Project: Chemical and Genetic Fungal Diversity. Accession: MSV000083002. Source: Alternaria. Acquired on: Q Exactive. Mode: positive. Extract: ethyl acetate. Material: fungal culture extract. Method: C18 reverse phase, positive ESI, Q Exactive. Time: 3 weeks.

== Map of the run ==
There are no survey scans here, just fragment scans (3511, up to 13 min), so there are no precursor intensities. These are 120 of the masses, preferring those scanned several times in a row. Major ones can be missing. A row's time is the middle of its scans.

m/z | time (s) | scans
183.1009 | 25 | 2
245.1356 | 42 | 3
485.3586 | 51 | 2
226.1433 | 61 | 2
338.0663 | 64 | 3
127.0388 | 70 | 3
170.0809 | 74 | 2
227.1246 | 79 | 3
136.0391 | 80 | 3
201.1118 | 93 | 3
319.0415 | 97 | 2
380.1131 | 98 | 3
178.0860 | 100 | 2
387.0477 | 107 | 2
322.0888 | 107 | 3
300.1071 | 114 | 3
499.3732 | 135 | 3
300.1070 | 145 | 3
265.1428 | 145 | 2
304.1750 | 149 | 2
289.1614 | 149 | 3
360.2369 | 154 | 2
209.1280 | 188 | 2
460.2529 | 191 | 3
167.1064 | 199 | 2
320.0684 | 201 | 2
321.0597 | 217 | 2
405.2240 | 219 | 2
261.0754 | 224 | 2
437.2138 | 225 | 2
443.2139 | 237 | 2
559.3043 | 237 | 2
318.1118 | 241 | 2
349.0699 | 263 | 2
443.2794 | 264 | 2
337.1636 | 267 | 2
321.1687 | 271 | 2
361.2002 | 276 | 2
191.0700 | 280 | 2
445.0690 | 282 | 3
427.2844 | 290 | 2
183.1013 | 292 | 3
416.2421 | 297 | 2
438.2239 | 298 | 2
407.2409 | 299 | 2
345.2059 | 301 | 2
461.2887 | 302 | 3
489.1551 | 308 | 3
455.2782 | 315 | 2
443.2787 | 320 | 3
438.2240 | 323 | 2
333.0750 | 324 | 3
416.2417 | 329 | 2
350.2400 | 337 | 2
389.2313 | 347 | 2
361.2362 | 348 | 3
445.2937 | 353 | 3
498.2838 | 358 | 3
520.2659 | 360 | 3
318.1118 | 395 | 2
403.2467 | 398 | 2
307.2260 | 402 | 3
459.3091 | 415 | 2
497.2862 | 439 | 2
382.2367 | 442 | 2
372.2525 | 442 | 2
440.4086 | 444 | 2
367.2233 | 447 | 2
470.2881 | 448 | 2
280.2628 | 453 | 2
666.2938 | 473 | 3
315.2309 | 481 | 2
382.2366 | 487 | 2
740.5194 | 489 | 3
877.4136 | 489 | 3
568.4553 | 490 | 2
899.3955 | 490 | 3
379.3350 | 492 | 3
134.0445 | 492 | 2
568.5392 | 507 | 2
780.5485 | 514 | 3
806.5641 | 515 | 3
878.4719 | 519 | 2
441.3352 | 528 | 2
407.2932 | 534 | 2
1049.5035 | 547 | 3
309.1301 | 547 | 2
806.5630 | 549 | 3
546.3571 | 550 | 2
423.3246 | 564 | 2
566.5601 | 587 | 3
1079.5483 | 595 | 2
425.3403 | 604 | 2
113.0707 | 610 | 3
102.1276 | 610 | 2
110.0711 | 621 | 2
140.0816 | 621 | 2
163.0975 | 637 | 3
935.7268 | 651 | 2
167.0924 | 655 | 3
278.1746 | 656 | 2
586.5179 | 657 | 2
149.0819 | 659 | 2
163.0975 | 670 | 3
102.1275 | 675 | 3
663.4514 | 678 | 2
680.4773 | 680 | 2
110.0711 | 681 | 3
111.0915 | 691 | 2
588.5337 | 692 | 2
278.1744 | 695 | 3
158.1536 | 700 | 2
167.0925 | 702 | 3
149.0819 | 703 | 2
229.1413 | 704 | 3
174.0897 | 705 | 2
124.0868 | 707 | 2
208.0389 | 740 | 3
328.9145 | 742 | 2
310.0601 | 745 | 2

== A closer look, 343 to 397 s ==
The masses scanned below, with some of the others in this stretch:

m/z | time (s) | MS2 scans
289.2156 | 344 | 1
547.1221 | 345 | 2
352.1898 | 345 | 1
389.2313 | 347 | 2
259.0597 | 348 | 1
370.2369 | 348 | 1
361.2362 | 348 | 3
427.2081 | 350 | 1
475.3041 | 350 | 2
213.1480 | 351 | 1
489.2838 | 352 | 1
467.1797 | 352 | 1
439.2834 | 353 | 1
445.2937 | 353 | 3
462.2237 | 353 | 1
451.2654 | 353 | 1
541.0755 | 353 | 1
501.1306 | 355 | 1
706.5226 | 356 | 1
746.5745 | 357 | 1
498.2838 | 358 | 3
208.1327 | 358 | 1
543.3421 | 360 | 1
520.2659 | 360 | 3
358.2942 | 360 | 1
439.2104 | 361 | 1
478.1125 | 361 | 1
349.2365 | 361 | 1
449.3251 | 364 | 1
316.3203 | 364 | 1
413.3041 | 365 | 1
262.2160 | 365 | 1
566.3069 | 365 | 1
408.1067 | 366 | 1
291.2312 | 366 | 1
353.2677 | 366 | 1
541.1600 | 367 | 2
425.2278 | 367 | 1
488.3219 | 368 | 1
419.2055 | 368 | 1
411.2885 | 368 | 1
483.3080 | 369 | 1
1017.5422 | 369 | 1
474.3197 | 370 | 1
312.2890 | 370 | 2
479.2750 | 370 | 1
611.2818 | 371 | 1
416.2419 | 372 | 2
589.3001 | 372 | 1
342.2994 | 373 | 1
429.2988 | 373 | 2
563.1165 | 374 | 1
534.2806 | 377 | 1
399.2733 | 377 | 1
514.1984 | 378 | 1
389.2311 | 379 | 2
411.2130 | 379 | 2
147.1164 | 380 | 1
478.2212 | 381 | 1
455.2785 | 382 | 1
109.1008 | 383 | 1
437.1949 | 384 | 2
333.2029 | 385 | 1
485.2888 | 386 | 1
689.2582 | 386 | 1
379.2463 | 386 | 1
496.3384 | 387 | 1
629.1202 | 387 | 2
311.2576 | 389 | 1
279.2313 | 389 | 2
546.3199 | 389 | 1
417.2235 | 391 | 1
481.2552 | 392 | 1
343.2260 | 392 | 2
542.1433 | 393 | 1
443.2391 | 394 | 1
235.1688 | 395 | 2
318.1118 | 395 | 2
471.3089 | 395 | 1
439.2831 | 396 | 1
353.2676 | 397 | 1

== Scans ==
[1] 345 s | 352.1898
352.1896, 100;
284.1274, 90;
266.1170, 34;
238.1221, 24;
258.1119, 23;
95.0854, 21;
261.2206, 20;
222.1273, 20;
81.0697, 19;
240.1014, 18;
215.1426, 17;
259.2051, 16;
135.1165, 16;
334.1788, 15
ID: Best ion formula, uncertain: C22H26NO3+.
Peak formulas, by exact mass: 81.0697 C6H9+; 95.0854 C7H11+; 135.1165 C10H15+; 215.1426 C15H19O+; 222.1273 C16H16N+; 238.1221 C16H16NO+; 240.1014 C15H14NO2+; 258.1119 C15H16NO3+ (loss of C7H10); 266.1170 C17H16NO2+ (loss of C5H10O); 284.1274 C17H18NO3+ (loss of C5H8); 334.1788 C22H24NO2+ (loss of H2O); 352.1896 C22H26NO3+ (precursor)

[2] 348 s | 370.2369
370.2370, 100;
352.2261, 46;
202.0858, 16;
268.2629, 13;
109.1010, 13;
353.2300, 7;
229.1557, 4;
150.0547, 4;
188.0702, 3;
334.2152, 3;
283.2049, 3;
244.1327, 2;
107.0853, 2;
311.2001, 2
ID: The ion is C23H32NO3+.
Peak formulas, by exact mass: 107.0853 C8H11+; 109.1010 C8H13+; 150.0547 C8H8NO2+; 188.0702 C11H10NO2+; 202.0858 C12H12NO2+; 244.1327 C15H18NO2+; 283.2049 C20H27O+ (loss of C3H5NO2); 311.2001 C21H27O2+ (loss of C2H5NO); 334.2152 C23H28NO+ (loss of 2 H2O); 352.2261 C23H30NO2+ (loss of H2O); 370.2370 C23H32NO3+ (precursor)

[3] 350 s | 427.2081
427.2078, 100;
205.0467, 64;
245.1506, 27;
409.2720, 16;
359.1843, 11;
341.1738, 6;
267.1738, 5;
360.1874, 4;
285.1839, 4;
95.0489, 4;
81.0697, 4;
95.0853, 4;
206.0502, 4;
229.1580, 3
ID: C23H32NaO6+; most likely C23H32O6 as [M+Na]+. No structure assigned.
Peak formulas, by exact mass: 81.0697 C6H9+; 95.0489 C6H7O+; 95.0853 C7H11+; 205.0467 C9H10NaO4+; 229.1580 C16H21O+; 245.1506 C14H22NaO2+; 267.1738 C19H23O+; 285.1839 C19H25O2+; 341.1738 C21H25O4+; 359.1843 C21H27O5+ (loss of C2H5NaO); 427.2078 C23H32NaO6+ (precursor)

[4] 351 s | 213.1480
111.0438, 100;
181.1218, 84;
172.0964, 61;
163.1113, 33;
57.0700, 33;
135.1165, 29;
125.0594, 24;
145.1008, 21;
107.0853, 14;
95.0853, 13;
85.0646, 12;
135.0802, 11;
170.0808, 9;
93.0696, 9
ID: C12H21O3+; most likely C12H20O3 as [M+H]+. No structure assigned.
Peak formulas, by exact mass: 57.0700 C4H9+; 85.0646 C5H9O+; 93.0696 C7H9+; 95.0853 C7H11+; 107.0853 C8H11+; 111.0438 C6H7O2+; 125.0594 C7H9O2+ (loss of C5H12O); 135.0802 C9H11O+; 135.1165 C10H15+ (loss of C2H6O3); 145.1008 C11H13+; 163.1113 C11H15O+; 181.1218 C11H17O2+ (loss of CH4O)

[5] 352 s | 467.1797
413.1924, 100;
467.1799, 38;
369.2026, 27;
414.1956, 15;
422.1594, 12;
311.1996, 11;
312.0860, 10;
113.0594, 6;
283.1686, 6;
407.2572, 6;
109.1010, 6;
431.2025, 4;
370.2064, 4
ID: Neutral losses: CH3NO to 422.1594, H3PO4 to 369.2026. Low-mass fragments fit 113.0594 C6H9O2+, 109.1010 C8H13+. No confident formula. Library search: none.

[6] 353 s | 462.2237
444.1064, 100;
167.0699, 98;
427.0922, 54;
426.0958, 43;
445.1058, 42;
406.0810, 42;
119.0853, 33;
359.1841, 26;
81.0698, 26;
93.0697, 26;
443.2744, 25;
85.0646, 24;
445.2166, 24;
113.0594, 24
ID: Best ion formula, uncertain: C26H33NNaO5+. Another ion of the same compound would help confirm this.
Peak formulas, by exact mass: 81.0698 C6H9+; 85.0646 C5H9O+; 93.0697 C7H9+; 113.0594 C6H9O2+; 119.0853 C9H11+; 167.0699 C9H11O3+; 359.1841 C21H27O5+

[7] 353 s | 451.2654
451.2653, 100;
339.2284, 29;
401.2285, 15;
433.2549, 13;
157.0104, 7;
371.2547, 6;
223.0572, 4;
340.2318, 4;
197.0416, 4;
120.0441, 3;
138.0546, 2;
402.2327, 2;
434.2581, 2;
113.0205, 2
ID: C23H40NaO7+; most likely C23H40O7 as [M+Na]+. No structure assigned.
Peak formulas, by exact mass: 113.0205 C3H6NaO3+; 157.0104 C4H6NaO5+; 197.0416 C7H10NaO5+; 223.0572 C9H12NaO5+; 371.2547 C22H36NaO3+ (loss of CH4O4); 433.2549 C23H38NaO6+ (loss of H2O); 451.2653 C23H40NaO7+ (precursor)

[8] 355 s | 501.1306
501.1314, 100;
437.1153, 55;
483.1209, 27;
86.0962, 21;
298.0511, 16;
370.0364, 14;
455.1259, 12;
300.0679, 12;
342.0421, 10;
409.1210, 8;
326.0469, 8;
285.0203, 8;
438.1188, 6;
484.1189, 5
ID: Neutral losses: H2O to 483.1209, CH2O2 to 455.1259, CH2O2 + H2O to 437.1153, C8H13NO5 to 298.0511. Low-mass fragments fit 86.0962 C5H12N+. No confident formula. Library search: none.

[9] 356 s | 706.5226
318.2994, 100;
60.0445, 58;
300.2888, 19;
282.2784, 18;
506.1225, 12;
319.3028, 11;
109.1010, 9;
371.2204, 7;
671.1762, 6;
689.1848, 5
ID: Tentative formulas, best first: C41H72NO8+ 0.57. Top candidate: [M+H]+ of C41H71NO8. Under C41H72NO8+: assigned product ions: 371.2204 C23H31O4+, 318.2994 C18H40NO3+, 300.2888 C18H38NO2+, 282.2784 C18H36NO+, 109.1010 C8H13+, 60.0445 C2H6NO+. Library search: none.

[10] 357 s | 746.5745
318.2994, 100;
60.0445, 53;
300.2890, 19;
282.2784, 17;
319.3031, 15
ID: Low-mass fragments fit 60.0445 C2H6NO+. Tentative formulas, best first: C41H80NO10+ 0.47. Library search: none.

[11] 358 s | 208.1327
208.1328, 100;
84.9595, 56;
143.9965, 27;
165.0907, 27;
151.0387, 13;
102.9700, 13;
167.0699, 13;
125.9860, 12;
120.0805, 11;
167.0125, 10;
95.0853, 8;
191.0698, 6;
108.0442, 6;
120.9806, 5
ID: The ion is C12H18NO2+. Another ion of the same compound would help confirm this. Much of the strong signal is not assigned to this ion.

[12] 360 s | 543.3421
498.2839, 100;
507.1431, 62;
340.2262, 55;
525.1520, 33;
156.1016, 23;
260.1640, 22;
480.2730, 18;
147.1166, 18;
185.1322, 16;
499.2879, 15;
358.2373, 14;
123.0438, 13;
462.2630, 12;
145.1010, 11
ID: Neutral losses: C2H7N to 498.2839. Low-mass fragments fit 156.1016 C8H14NO2+, 147.1166 C11H15+, 145.1010 C11H13+, 123.0438 C7H7O2+. No confident formula. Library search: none.

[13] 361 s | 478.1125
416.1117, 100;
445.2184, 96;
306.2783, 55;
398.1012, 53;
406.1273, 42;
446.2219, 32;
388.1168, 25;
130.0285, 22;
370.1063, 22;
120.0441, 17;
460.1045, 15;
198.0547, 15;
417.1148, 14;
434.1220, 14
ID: C25H20NO9+; most likely C25H19NO9 as [M+H]+. No structure assigned.
Peak formulas, by exact mass: 120.0441 C7H6NO+; 198.0547 C12H8NO2+; 370.1063 C23H16NO4+; 388.1168 C23H18NO5+ (loss of C2H2O4); 398.1012 C24H16NO5+ (loss of CH4O4); 406.1273 C23H20NO6+ (loss of C2O3); 416.1117 C24H18NO6+ (loss of CH2O3); 434.1220 C24H20NO7+ (loss of CO2)

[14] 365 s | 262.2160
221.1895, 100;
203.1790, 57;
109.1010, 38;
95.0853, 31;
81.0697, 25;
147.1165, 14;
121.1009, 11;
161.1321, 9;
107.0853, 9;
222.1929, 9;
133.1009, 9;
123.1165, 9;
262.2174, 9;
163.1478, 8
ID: The ion is C17H28NO+.
Peak formulas, by exact mass: 81.0697 C6H9+; 95.0853 C7H11+; 107.0853 C8H11+; 109.1010 C8H13+; 121.1009 C9H13+; 123.1165 C9H15+; 133.1009 C10H13+; 147.1165 C11H15+; 161.1321 C12H17+; 163.1478 C12H19+ (loss of C5H9NO); 203.1790 C15H23+ (loss of C2H5NO); 221.1895 C15H25O+ (loss of C2H3N); 262.2174 C17H28NO+ (precursor)

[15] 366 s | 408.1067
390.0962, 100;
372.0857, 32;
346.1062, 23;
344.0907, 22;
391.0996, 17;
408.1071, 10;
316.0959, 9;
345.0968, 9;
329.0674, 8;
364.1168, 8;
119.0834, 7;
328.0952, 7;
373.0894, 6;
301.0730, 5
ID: C22H18NO7+; most likely C22H17NO7 as [M+H]+. No structure assigned.
Peak formulas, by exact mass: 316.0959 C20H14NO3+ (loss of C2H4O4); 328.0952 C21H14NO3+ (loss of CH4O4); 344.0907 C21H14NO4+ (loss of CH2O2 + H2O); 346.1062 C21H16NO4+ (loss of CH2O3); 364.1168 C21H18NO5+ (loss of CO2); 372.0857 C22H14NO5+ (loss of 2 H2O); 390.0962 C22H16NO6+ (loss of H2O); 408.1071 C22H18NO7+ (precursor)

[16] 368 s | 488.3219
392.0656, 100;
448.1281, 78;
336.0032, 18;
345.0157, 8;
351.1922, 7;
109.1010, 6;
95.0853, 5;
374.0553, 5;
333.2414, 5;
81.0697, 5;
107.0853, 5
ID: Best ion formula, uncertain: C25H46NO8+. This scan alone may not settle the call. Much of the strong signal is not assigned to this ion.

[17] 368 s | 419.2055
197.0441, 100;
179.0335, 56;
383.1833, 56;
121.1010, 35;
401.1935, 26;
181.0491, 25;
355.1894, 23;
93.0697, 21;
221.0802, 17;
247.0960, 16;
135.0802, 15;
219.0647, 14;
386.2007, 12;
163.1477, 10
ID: C23H31O7+; most likely C23H30O7 as [M+H]+. No structure assigned.
Peak formulas, by exact mass: 93.0697 C7H9+; 121.1010 C9H13+; 135.0802 C9H11O+; 163.1477 C12H19+; 179.0335 C9H7O4+; 181.0491 C9H9O4+; 197.0441 C9H9O5+; 219.0647 C12H11O4+; 221.0802 C12H13O4+; 247.0960 C14H15O4+; 355.1894 C22H27O4+ (loss of CH2O2 + H2O); 383.1833 C23H27O5+ (loss of 2 H2O)

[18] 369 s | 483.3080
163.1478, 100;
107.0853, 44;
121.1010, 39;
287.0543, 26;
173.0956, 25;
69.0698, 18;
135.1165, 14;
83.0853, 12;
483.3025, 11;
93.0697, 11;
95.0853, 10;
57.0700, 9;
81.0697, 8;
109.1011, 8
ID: Best ion formula, uncertain: C30H43O5+. This scan alone may not settle the call.
Peak formulas, by exact mass: 57.0700 C4H9+; 69.0698 C5H9+; 81.0697 C6H9+; 83.0853 C6H11+; 93.0697 C7H9+; 95.0853 C7H11+; 107.0853 C8H11+; 109.1011 C8H13+; 121.1010 C9H13+; 135.1165 C10H15+; 163.1478 C12H19+; 173.0956 C12H13O+

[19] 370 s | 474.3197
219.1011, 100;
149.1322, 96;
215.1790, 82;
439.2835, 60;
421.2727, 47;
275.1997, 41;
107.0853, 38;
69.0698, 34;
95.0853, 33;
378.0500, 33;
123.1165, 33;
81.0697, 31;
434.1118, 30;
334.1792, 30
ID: C28H44NO5+; most likely C28H40O5 as [M+NH4]+. No structure assigned.
Peak formulas, by exact mass: 69.0698 C5H9+; 81.0697 C6H9+; 95.0853 C7H11+; 107.0853 C8H11+; 123.1165 C9H15+; 149.1322 C11H17+; 215.1790 C16H23+; 219.1011 C13H15O3+; 275.1997 C18H27O2+; 421.2727 C28H37O3+ (loss of 2 H2O + NH3); 439.2835 C28H39O4+ (loss of H2O + NH3)

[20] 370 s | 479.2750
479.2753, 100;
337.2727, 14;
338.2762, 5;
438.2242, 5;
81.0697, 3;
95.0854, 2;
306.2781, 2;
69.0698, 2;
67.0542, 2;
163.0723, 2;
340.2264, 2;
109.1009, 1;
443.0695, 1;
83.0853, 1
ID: Elutes with scan 19, and together they fit one molecule, C28H40O5, as [M+NH4]+ there and [M+Na]+ here. That would make the ion C28H40NaO5+.
Peak formulas, by exact mass: 67.0542 C5H7+; 69.0698 C5H9+; 81.0697 C6H9+; 83.0853 C6H11+; 95.0854 C7H11+; 109.1009 C8H13+; 163.0723 C8H12NaO2+; 337.2727 C21H37O3+; 479.2753 C28H40NaO5+ (precursor)

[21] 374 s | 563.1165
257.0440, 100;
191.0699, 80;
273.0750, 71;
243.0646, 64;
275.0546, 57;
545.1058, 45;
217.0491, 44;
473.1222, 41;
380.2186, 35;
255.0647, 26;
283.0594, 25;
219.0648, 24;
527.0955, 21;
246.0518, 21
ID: C29H23O12+; most likely C29H22O12 as [M+H]+. No structure assigned.
Peak formulas, by exact mass: 191.0699 C11H11O3+; 217.0491 C12H9O4+; 219.0648 C12H11O4+; 243.0646 C14H11O4+; 246.0518 C13H10O5+•; 255.0647 C15H11O4+; 257.0440 C14H9O5+; 273.0750 C15H13O5+; 275.0546 C14H11O6+; 283.0594 C16H11O5+; 473.1222 C27H21O8+ (loss of C2H2O4); 527.0955 C29H19O10+ (loss of 2 H2O); 545.1058 C29H21O11+ (loss of H2O)

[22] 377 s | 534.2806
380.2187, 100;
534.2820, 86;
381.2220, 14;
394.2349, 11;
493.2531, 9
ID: Best ion formula, uncertain: C30H41NNaO6+.
Peak formulas, by exact mass: 380.2187 C22H31NNaO3+; 394.2349 C23H33NNaO3+; 534.2820 C30H41NNaO6+ (precursor)

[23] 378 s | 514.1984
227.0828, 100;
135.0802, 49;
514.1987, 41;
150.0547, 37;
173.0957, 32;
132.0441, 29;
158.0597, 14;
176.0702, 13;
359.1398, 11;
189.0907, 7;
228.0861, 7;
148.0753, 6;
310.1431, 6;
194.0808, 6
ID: Low-mass fragments fit 135.0802 C9H11O+. Tentative formulas, best first: C27H33NO7P+ 0.16. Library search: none.

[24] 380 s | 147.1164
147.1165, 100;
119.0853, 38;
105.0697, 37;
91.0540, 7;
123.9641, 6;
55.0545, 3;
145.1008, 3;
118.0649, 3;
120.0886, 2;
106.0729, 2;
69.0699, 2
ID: The ion is C11H15+.
Peak formulas, by exact mass: 55.0545 C4H7+ (loss of C7H8); 69.0699 C5H9+ (loss of C6H6); 91.0540 C7H7+ (loss of C4H8); 105.0697 C8H9+ (loss of C3H6); 119.0853 C9H11+ (loss of C2H4); 147.1165 C11H15+ (precursor)

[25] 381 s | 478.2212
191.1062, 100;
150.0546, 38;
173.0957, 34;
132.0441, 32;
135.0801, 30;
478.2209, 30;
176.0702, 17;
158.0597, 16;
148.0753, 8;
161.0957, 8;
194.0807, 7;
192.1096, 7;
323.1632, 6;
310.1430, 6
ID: C28H32NO6+; most likely C28H31NO6 as [M+H]+. No structure assigned.
Candidates for C28H31NO6 [M+H]+, with the chance of each: CC(C)(c1ccc(OCC(O)CNc2ccccc2C(=O)O)cc1)c1ccc(OCC2CO2)cc1 (in silico) (22%); not listed (78%)
Peak formulas, by exact mass: 132.0441 C8H6NO+; 135.0801 C9H11O+; 148.0753 C9H10NO+; 150.0546 C8H8NO2+; 158.0597 C10H8NO+; 161.0957 C11H13O+; 173.0957 C12H13O+; 176.0702 C10H10NO2+; 191.1062 C12H15O2+; 194.0807 C10H12NO3+; 310.1430 C19H20NO3+; 323.1632 C21H23O3+; 478.2209 C28H32NO6+ (precursor)

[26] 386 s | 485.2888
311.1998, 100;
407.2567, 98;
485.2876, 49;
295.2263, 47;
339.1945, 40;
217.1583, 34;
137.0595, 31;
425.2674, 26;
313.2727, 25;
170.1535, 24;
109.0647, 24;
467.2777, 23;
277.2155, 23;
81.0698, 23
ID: Best ion formula, uncertain: C29H41O6+.
Peak formulas, by exact mass: 81.0698 C6H9+; 109.0647 C7H9O+; 137.0595 C8H9O2+; 217.1583 C15H21O+; 277.2155 C18H29O2+; 295.2263 C18H31O3+; 311.1998 C21H27O2+; 339.1945 C22H27O3+; 407.2567 C27H35O3+ (loss of C2H6O3); 425.2674 C27H37O4+ (loss of C2H4O2); 467.2777 C29H39O5+ (loss of H2O); 485.2876 C29H41O6+ (precursor)

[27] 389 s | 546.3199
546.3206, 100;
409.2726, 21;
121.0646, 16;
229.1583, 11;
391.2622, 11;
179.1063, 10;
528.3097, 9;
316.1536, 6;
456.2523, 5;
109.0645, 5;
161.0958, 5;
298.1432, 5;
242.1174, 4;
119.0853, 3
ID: Best ion formula, uncertain: C34H44NO5+.
Peak formulas, by exact mass: 109.0645 C7H9O+; 119.0853 C9H11+; 121.0646 C8H9O+; 161.0958 C11H13O+; 179.1063 C11H15O2+; 229.1583 C16H21O+; 242.1174 C15H16NO2+; 298.1432 C18H20NO3+; 316.1536 C18H22NO4+; 391.2622 C27H35O2+; 409.2726 C27H37O3+; 456.2523 C30H34NO3+ (loss of C4H10O2); 528.3097 C34H42NO4+ (loss of H2O); 546.3206 C34H44NO5+ (precursor)

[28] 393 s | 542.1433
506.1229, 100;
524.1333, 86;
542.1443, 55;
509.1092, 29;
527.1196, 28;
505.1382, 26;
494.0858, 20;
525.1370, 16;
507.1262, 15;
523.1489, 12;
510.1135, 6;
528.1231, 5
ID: C30H24NO9+; most likely C30H23NO9 as [M+H]+. No structure assigned.
Candidates for C30H23NO9 [M+H]+, with the chance of each: CC=CC=Cc1cc2cc3c(c(O)c2c(=O)[nH]1)C1(CC3)C(=O)c2c(O)c3c(c(O)c2C1O)C(=O)C=C(OC)C3=O (22%); COC1=C(C(=O)O)C(C)C2(O)C3Nc4c(cc(O)c5c4C(=O)c4c(O)ccc(O)c4C5=O)C2C1c1ccccc13 (6%); not listed (72%)
Peak formulas, by exact mass: 494.0858 C28H16NO8+; 506.1229 C30H20NO7+ (loss of 2 H2O); 509.1092 C29H19NO8+•; 524.1333 C30H22NO8+ (loss of H2O); 527.1196 C29H21NO9+•; 542.1443 C30H24NO9+ (precursor)

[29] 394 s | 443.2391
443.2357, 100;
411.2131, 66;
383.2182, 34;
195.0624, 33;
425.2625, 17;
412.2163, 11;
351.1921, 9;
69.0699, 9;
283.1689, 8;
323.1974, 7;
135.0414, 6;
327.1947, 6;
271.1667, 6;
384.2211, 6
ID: Neutral losses: CH4O to 411.2131, C2H4O2 to 383.2182. Low-mass fragments fit 69.0699 C5H9+. Tentative formulas, best first: C24H36NaO6+ 0.18. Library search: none.

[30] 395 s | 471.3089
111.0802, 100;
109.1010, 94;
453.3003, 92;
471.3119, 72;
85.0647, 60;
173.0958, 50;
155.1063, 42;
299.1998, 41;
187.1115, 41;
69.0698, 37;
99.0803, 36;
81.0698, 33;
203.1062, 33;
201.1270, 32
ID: The ion is C29H43O5+.
Peak formulas, by exact mass: 69.0698 C5H9+; 81.0698 C6H9+; 85.0647 C5H9O+; 99.0803 C6H11O+; 109.1010 C8H13+; 111.0802 C7H11O+; 155.1063 C9H15O2+; 173.0958 C12H13O+; 187.1115 C13H15O+; 201.1270 C14H17O+; 203.1062 C13H15O2+; 299.1998 C20H27O2+; 453.3003 C29H41O4+ (loss of H2O); 471.3119 C29H43O5+ (precursor)

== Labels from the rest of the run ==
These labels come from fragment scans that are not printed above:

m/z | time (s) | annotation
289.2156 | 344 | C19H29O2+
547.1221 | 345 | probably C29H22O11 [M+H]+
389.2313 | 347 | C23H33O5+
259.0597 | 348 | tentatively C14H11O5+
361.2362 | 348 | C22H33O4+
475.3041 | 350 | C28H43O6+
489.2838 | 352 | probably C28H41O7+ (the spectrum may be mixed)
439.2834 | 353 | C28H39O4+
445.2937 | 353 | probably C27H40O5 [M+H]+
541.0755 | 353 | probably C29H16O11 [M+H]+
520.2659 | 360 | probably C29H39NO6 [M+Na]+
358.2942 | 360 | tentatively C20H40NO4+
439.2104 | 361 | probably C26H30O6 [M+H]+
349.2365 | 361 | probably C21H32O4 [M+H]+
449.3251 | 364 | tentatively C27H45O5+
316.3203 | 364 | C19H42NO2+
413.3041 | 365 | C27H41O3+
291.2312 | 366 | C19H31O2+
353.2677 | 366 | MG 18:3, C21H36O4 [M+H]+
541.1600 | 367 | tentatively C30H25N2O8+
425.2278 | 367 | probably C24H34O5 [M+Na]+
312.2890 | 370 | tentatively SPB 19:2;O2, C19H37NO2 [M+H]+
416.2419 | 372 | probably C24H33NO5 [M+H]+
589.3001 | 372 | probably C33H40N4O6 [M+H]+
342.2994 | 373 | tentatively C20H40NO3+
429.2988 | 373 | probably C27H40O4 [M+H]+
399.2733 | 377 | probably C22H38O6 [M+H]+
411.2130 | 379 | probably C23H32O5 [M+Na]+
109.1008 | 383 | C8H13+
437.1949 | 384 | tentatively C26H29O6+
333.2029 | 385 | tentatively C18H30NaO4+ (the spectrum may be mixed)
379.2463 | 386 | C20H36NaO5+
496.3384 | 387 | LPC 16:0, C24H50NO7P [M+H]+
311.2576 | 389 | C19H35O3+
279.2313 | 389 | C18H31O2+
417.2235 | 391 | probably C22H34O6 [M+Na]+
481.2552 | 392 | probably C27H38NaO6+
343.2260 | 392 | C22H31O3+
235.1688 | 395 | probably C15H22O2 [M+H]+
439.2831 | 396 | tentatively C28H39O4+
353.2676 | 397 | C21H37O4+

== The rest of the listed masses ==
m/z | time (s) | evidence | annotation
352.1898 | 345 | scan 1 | tentatively C22H26NO3+
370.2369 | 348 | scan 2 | C23H32NO3+
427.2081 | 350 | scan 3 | probably C23H32O6 [M+Na]+
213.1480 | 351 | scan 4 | probably C12H20O3 [M+H]+
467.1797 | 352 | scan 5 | unknown
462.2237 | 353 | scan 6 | tentatively C26H33NNaO5+
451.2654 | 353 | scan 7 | probably C23H40O7 [M+Na]+
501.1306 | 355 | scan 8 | unknown
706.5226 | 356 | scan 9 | unknown
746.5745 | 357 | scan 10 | unknown
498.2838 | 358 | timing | probably [M+H]+ of the molecule that gives 520.2659 (C29H39NO6)
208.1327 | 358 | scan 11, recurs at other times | probably C12H18NO2+ (the spectrum may be mixed) (perhaps background, or a peak's tail)
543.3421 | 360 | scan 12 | unknown
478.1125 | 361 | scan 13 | probably C25H19NO9 [M+H]+
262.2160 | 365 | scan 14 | C17H28NO+
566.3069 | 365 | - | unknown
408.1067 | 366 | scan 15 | probably C22H17NO7 [M+H]+
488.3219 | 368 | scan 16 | tentatively C25H46NO8+ (the spectrum may be mixed)
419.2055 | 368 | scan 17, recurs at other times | probably C23H30O7 [M+H]+ (perhaps background, or a peak's tail)
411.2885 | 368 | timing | probably [M+H-H2O]+ of the molecule that gives 429.2988 (C27H40O4)
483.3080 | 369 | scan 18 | tentatively C30H43O5+
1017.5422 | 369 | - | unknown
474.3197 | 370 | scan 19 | probably C28H40O5 [M+NH4]+
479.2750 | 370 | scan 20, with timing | probably [M+Na]+ of the molecule that gives 474.3197 (C28H40O5)
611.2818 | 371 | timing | probably [M+Na]+ of the molecule that gives 589.3001 (C33H40N4O6)
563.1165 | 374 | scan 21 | probably C29H22O12 [M+H]+
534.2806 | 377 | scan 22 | tentatively C30H41NNaO6+
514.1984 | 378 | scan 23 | unknown
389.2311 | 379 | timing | probably [M+H]+ of the molecule that gives 411.2130 (C23H32O5)
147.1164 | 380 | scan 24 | C11H15+
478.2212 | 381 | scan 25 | probably C28H31NO6 [M+H]+
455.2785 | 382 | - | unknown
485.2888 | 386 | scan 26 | tentatively C29H41O6+
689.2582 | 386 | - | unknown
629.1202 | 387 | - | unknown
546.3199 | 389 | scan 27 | tentatively C34H44NO5+
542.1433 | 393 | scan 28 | probably C30H23NO9 [M+H]+
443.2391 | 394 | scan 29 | unknown
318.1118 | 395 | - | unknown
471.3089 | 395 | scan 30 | C29H43O5+

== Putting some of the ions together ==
- At 360 s, 2 masses probably come from one molecule, C29H39NO6: 520.2659 [M+Na]+ and 498.2838 [M+H]+.
- At 370 s, 2 masses probably come from one molecule, C28H40O5: 474.3197 [M+NH4]+ and 479.2750 [M+Na]+.
- At 372 s, 2 masses probably come from one molecule, C33H40N4O6: 589.3001 [M+H]+ and 611.2818 [M+Na]+.
- At 373 s, 2 masses probably come from one molecule, C27H40O4: 429.2988 [M+H]+ and 411.2885 [M+H-H2O]+.
- At 379 s, 2 masses probably come from one molecule, C23H32O5: 411.2130 [M+Na]+ and 389.2311 [M+H]+.